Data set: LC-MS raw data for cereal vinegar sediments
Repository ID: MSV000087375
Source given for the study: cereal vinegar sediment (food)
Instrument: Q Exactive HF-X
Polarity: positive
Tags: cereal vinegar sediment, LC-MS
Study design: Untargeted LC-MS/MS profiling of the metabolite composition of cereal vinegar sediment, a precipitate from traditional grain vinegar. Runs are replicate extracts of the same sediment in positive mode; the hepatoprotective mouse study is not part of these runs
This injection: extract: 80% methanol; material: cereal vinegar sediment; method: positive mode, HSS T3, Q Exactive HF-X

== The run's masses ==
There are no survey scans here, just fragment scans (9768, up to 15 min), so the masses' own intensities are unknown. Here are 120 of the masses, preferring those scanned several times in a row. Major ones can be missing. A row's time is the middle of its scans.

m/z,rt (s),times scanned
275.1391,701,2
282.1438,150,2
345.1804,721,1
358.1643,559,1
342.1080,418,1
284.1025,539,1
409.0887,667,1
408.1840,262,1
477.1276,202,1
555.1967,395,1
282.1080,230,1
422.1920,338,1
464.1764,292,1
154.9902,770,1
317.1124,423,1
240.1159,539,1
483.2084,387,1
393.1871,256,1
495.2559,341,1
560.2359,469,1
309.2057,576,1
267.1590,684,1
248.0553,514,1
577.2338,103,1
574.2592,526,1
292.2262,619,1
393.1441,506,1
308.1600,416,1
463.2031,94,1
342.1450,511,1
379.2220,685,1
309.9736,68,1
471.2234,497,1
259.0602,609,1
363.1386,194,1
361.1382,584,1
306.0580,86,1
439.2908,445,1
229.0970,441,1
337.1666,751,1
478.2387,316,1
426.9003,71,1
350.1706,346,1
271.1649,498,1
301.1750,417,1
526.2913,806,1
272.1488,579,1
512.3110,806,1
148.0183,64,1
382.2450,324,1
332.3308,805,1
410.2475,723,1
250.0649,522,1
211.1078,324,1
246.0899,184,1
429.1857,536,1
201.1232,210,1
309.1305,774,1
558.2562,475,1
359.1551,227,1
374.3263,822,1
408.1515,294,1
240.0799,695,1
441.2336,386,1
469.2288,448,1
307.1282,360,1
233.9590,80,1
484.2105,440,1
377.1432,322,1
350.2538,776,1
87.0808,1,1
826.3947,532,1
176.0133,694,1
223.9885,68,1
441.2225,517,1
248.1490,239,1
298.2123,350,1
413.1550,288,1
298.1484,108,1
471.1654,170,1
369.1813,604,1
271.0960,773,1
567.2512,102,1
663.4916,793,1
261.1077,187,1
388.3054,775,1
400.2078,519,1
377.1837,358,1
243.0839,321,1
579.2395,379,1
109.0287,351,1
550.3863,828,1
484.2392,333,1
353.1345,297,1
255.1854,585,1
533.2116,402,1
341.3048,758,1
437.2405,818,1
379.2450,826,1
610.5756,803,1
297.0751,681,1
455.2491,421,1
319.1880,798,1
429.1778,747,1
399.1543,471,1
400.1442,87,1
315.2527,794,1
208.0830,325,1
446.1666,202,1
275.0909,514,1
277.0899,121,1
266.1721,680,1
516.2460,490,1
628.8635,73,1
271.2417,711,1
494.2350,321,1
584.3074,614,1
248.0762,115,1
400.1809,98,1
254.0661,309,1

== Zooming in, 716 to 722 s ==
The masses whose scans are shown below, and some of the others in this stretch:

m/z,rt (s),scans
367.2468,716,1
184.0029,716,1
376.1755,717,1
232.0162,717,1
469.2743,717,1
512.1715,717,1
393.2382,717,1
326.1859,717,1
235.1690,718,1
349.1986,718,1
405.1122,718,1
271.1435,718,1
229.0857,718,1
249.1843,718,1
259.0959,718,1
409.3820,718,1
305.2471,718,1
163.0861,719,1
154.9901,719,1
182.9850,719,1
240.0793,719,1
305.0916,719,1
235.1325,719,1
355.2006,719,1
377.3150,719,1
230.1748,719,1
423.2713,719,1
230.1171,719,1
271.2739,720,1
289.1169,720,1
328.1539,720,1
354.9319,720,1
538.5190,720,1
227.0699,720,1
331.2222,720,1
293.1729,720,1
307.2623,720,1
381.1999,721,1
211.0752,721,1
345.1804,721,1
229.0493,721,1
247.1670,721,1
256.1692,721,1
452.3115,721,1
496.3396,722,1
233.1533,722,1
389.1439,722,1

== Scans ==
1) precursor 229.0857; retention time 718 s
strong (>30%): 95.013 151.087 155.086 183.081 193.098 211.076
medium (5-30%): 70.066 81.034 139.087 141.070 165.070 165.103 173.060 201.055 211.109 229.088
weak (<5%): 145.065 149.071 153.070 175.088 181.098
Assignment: Best ion formula, uncertain: C14H13O3+.
Peak assignments: 81.034 C5H5O+ (C9H8O2 lost); 95.013 C5H3O2+ (C9H10O lost); 141.070 C11H9+ (C3H4O3 lost); 145.065 C10H9O+ (C4H4O2 lost); 153.070 C12H9+ (C2H4O3 lost); 155.086 C12H11+ (C2H2O3 lost); 165.070 C13H9+ (CH2O2 + H2O lost); 173.060 C11H9O2+ (C3H4O lost); 183.081 C13H11O+ (CH2O2 lost); 201.055 C12H9O3+ (C2H4 lost); 211.076 C14H11O2+ (H2O lost); 229.088 C14H13O3+ precursor

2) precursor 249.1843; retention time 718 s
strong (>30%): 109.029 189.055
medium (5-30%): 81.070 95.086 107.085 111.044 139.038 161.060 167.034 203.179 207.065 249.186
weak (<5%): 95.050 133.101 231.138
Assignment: Best ion formula, uncertain: C16H25O2+.
Peak assignments: 81.070 C6H9+ (C10H16O2 lost); 95.050 C6H7O+ (C10H18O lost); 95.086 C7H11+ (C9H14O2 lost); 107.085 C8H11+ (C8H14O2 lost); 109.029 C6H5O2+ (C10H20 lost); 111.044 C6H7O2+ (C10H18 lost); 133.101 C10H13+ (C6H12O2 lost); 249.186 C16H25O2+ precursor

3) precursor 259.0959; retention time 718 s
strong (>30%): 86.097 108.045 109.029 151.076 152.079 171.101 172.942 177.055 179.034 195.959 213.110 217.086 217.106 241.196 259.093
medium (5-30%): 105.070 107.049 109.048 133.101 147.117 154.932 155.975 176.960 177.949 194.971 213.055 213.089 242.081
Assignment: Losses from the precursor: C2H2O to 217.086, C2H6O to 213.055. Small ions: 147.117 C11H15+, 109.029 C6H5O2+, 108.045 C6H6NO+, 107.049 C7H7O+, 105.070 C8H9+, 86.097 C5H12N+. Often a marker: 86.097 (leucine or isoleucine immonium); isomers are possible.

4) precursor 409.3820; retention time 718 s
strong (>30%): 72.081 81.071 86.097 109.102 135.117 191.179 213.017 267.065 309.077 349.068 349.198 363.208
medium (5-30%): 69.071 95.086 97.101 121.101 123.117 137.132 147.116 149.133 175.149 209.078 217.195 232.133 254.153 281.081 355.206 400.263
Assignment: Small ions: 149.133 C11H17+, 123.117 C9H15+, 121.101 C9H13+, 109.102 C8H13+, 97.101 C7H13+, 95.086 C7H11+, 86.097 C5H12N+, 81.071 C6H9+, 72.081 C4H10N+, 69.071 C5H9+. Often a marker: 86.097 (leucine or isoleucine immonium); isomers are possible.

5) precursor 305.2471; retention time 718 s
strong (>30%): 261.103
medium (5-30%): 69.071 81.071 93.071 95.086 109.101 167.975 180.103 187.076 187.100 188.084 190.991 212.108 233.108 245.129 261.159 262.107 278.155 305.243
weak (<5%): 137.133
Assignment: Ion C20H33O2+, likely [M+H]+ of C20H32O2; structure open. Much of the strong signal is not assigned to this ion.

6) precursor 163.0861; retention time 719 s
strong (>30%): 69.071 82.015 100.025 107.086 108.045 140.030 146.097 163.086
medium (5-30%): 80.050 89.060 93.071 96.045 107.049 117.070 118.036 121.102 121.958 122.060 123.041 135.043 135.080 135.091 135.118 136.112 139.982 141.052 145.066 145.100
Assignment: Best ion formula, uncertain: C9H11N2O+. This spectrum alone may not be enough to confirm it.

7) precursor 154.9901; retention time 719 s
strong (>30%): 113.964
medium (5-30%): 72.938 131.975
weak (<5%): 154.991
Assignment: Likely inorganic or metal-containing ion.

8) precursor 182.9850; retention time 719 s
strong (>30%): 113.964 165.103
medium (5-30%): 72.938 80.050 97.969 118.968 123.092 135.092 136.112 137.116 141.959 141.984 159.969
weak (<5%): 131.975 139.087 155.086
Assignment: Unassigned.

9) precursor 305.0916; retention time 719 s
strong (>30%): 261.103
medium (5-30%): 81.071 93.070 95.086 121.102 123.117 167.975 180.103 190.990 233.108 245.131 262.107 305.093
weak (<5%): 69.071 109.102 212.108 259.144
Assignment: Losses from the precursor: CO2 to 261.103. Small ions: 123.117 C9H15+, 121.102 C9H13+, 95.086 C7H11+, 93.070 C7H9+, 81.071 C6H9+. Ranked ion formulas (unconfirmed): C18H13N2O3+, score 0.38.

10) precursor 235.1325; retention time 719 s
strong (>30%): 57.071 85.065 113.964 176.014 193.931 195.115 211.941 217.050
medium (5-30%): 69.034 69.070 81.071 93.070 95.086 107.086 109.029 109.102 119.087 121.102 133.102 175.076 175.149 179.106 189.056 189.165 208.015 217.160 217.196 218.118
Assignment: Best ion formula, uncertain: C14H19O3+. This spectrum alone may not be enough to confirm it.

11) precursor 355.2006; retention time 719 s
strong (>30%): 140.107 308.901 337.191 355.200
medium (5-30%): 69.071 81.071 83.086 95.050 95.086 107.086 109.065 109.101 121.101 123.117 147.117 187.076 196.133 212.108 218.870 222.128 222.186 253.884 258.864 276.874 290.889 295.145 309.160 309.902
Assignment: Losses from the precursor: H2O to 337.191. Small ions: 147.117 C11H15+, 140.107 C8H14NO+, 123.117 C9H15+, 121.101 C9H13+, 109.101 C8H13+, 109.065 C7H9O+, 107.086 C8H11+, 95.086 C7H11+, 95.050 C6H7O+, 83.086 C6H11+, 81.071 C6H9+, 69.071 C5H9+.

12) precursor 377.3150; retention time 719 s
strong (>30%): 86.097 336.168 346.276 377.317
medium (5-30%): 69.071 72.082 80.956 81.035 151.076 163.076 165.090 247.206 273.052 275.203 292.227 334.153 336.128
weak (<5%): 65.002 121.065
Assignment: Small ions: 86.097 C5H12N+, 72.082 C4H10N+, 69.071 C5H9+. Often a marker: 86.097 (leucine or isoleucine immonium); isomers are possible.

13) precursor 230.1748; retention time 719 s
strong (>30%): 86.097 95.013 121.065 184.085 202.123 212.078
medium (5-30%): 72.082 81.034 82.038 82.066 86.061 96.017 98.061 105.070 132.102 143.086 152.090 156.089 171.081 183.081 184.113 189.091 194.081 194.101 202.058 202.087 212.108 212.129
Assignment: Best ion formula, uncertain: C12H24NO3+.

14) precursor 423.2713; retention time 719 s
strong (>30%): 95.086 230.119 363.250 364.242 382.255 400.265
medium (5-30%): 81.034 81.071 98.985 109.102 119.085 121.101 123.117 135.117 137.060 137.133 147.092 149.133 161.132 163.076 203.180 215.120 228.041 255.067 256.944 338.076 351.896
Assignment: Small ions: 149.133 C11H17+, 147.092 C9H11N2+, 137.133 C10H17+, 135.117 C10H15+, 123.117 C9H15+, 109.102 C8H13+, 95.086 C7H11+, 81.071 C6H9+, 81.034 C5H5O+.

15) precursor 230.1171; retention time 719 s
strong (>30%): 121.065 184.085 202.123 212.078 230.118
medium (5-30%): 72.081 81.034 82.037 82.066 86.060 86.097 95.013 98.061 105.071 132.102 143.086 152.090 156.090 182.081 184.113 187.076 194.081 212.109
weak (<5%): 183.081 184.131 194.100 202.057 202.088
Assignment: Ion C14H16NO2+, likely [M+H]+ of C14H15NO2; structure open.
Peak assignments: 72.081 C4H10N+ (C10H6O2 lost); 81.034 C5H5O+ (C9H11NO lost); 82.066 C5H8N+ (C9H8O2 lost); 86.060 C4H8NO+ (C10H8O lost); 95.013 C5H3O2+ (C9H13N lost); 98.061 C5H8NO+ (C9H8O lost); 105.071 C8H9+ (C6H7NO2 lost); 121.065 C8H9O+ (C6H7NO lost); 143.086 C11H11+ (C3H5NO2 lost); 183.081 C13H11O+ (CH5NO lost); 184.113 C13H14N+ (CH2O2 lost); 187.076 C12H11O2+ (C2H5N lost); 202.088 C12H12NO2+ (C2H4 lost); 202.123 C13H16NO+ (CO lost); 212.109 C14H14NO+ (H2O lost); 230.118 C14H16NO2+ precursor

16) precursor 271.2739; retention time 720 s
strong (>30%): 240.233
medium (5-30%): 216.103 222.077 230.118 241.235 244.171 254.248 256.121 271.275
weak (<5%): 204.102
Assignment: Ion C16H35N2O+, likely [M+H]+ of C16H34N2O; structure open.
Peak assignments: 240.233 C15H30NO+ (CH5N lost); 254.248 C16H32NO+ (NH3 lost); 271.275 C16H35N2O+ precursor

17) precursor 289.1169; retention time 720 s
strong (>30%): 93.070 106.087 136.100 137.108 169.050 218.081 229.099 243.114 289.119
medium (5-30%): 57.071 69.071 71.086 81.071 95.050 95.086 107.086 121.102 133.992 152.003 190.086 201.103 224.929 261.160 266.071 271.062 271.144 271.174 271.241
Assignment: Small ions: 137.108 C8H13N2+, 121.102 C9H13+, 107.086 C8H11+, 106.087 C4H12NO2+, 95.086 C7H11+, 95.050 C6H7O+, 93.070 C7H9+, 81.071 C6H9+, 71.086 C5H11+, 69.071 C5H9+.

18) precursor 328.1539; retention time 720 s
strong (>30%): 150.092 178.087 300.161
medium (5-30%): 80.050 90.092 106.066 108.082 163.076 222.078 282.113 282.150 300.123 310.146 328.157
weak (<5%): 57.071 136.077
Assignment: The ion is C19H22NO4+.
Peak assignments: 57.071 C4H9+; 80.050 C5H6N+; 90.092 C4H12NO+; 106.066 C7H8N+; 108.082 C7H10N+; 136.077 C8H10NO+ (C11H12O3 lost); 150.092 C9H12NO+ (C10H10O3 lost); 163.076 C10H11O2+ (C9H11NO2 lost); 178.087 C10H12NO2+ (C9H10O2 lost); 282.113 C17H16NO3+ (C2H6O lost); 282.150 C18H20NO2+ (CH2O2 lost); 300.161 C18H22NO3+ (CO lost); 310.146 C19H20NO3+ (H2O lost); 328.157 C19H22NO4+ precursor

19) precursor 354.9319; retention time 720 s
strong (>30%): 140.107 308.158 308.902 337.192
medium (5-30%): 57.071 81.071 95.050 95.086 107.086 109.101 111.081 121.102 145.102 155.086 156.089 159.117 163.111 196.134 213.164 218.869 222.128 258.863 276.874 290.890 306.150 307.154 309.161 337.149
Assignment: Small ions: 145.102 C11H13+, 140.107 C8H14NO+, 121.102 C9H13+, 111.081 C7H11O+, 109.101 C8H13+, 107.086 C8H11+, 95.086 C7H11+, 95.050 C6H7O+, 81.071 C6H9+, 57.071 C4H9+.

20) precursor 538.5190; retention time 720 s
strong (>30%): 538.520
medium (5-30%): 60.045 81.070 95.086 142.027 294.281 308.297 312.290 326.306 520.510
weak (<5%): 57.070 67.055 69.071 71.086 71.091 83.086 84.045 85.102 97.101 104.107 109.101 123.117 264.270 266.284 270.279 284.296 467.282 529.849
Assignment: The ion is C34H68NO3+.
Peak assignments: 57.070 C4H9+; 60.045 C2H6NO+; 67.055 C5H7+; 69.071 C5H9+; 71.086 C5H11+; 81.070 C6H9+; 83.086 C6H11+; 84.045 C4H6NO+; 85.102 C6H13+; 95.086 C7H11+; 97.101 C7H13+; 104.107 C5H14NO+; 109.101 C8H13+; 123.117 C9H15+; 264.270 C18H34N+; 284.296 C18H38NO+; 294.281 C19H36NO+; 308.297 C20H38NO+; 312.290 C19H38NO2+; 326.306 C20H40NO2+; 520.510 C34H66NO2+ (H2O lost); 538.520 C34H68NO3+ precursor

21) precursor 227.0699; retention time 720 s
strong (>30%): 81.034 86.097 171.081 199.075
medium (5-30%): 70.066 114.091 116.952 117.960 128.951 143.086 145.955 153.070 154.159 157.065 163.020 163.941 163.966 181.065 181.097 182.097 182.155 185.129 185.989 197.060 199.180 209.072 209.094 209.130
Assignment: Losses from the precursor: CH2O to 197.060, CH2O2 to 181.065, C2H2O3 to 153.070. Small ions: 143.086 C11H11+, 86.097 C5H12N+, 81.034 C5H5O+, 70.066 C4H8N+. Often a marker: 86.097 (leucine or isoleucine immonium); isomers are possible.

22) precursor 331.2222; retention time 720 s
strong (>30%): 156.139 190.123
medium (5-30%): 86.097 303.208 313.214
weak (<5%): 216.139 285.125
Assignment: Losses from the precursor: H2O to 313.214. Ranked ion formulas (unconfirmed): C16H31N2O5+, score 0.79. Top candidate: [M+H]+ of C16H30N2O5. Under C16H31N2O5+: peaks explained: 313.214 C16H29N2O4+, 216.139 C14H18NO+, 156.139 C9H18NO+, 86.097 C5H12N+.

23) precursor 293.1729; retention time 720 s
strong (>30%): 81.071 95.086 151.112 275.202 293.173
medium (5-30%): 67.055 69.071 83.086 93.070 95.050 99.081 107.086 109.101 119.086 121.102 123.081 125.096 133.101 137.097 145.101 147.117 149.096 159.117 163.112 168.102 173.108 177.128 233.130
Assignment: Losses from the precursor: C6H10O4 to 147.117. Small ions: 173.108 C11H13N2+, 151.112 C10H15O+, 145.101 C11H13+, 137.097 C9H13O+, 125.096 C8H13O+, 123.081 C8H11O+, 121.102 C9H13+, 119.086 C9H11+, 109.101 C8H13+, 107.086 C8H11+, 99.081 C6H11O+, 95.086 C7H11+, 95.050 C6H7O+, 93.070 C7H9+, 83.086 C6H11+, 81.071 C6H9+, 69.071 C5H9+, 67.055 C5H7+.

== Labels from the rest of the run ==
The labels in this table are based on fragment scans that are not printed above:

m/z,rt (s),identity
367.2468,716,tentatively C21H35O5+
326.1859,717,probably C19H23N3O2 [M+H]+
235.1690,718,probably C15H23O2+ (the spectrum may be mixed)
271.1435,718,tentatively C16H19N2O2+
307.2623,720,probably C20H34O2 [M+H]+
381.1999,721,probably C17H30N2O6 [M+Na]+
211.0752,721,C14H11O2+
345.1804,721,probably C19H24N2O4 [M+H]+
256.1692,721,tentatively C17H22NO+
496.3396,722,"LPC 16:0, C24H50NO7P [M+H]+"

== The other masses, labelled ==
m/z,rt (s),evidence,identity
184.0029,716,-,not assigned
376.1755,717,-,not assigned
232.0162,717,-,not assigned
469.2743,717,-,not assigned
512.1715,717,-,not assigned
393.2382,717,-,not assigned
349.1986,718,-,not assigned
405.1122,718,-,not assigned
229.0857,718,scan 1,tentatively C14H13O3+
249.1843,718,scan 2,tentatively C16H25O2+
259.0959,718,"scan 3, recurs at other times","not assigned (perhaps background, or a peak's tail)"
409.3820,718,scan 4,not assigned
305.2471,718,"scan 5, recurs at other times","probably C20H32O2 [M+H]+ (the spectrum may be mixed) (perhaps background, or a peak's tail)"
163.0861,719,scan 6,tentatively C9H11N2O+
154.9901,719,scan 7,probably an inorganic or metal-containing ion
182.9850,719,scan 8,not assigned
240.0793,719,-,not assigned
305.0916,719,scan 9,not assigned
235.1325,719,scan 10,tentatively C14H19O3+
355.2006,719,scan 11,not assigned
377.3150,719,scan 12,not assigned
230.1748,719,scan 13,tentatively C12H24NO3+
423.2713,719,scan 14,not assigned
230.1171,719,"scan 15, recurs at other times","probably C14H15NO2 [M+H]+ (perhaps background, or a peak's tail)"
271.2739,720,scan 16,probably C16H34N2O [M+H]+
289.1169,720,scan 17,not assigned
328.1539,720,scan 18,C19H22NO4+
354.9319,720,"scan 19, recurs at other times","not assigned (perhaps background, or a peak's tail)"
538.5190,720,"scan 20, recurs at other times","C34H68NO3+ (perhaps background, or a peak's tail)"
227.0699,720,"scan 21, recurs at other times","not assigned (perhaps background, or a peak's tail)"
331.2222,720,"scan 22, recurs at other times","not assigned (perhaps background, or a peak's tail)"
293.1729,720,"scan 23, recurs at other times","not assigned (perhaps background, or a peak's tail)"
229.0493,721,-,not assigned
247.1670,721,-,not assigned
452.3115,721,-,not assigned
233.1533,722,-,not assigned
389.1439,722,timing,probably [M+2Na-H]+ of the molecule that gives 345.1804 (C19H24N2O4)

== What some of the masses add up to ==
- At 721 s, 2 masses probably come from one molecule, C19H24N2O4: 345.1804 [M+H]+ and 389.1439 [M+2Na-H]+.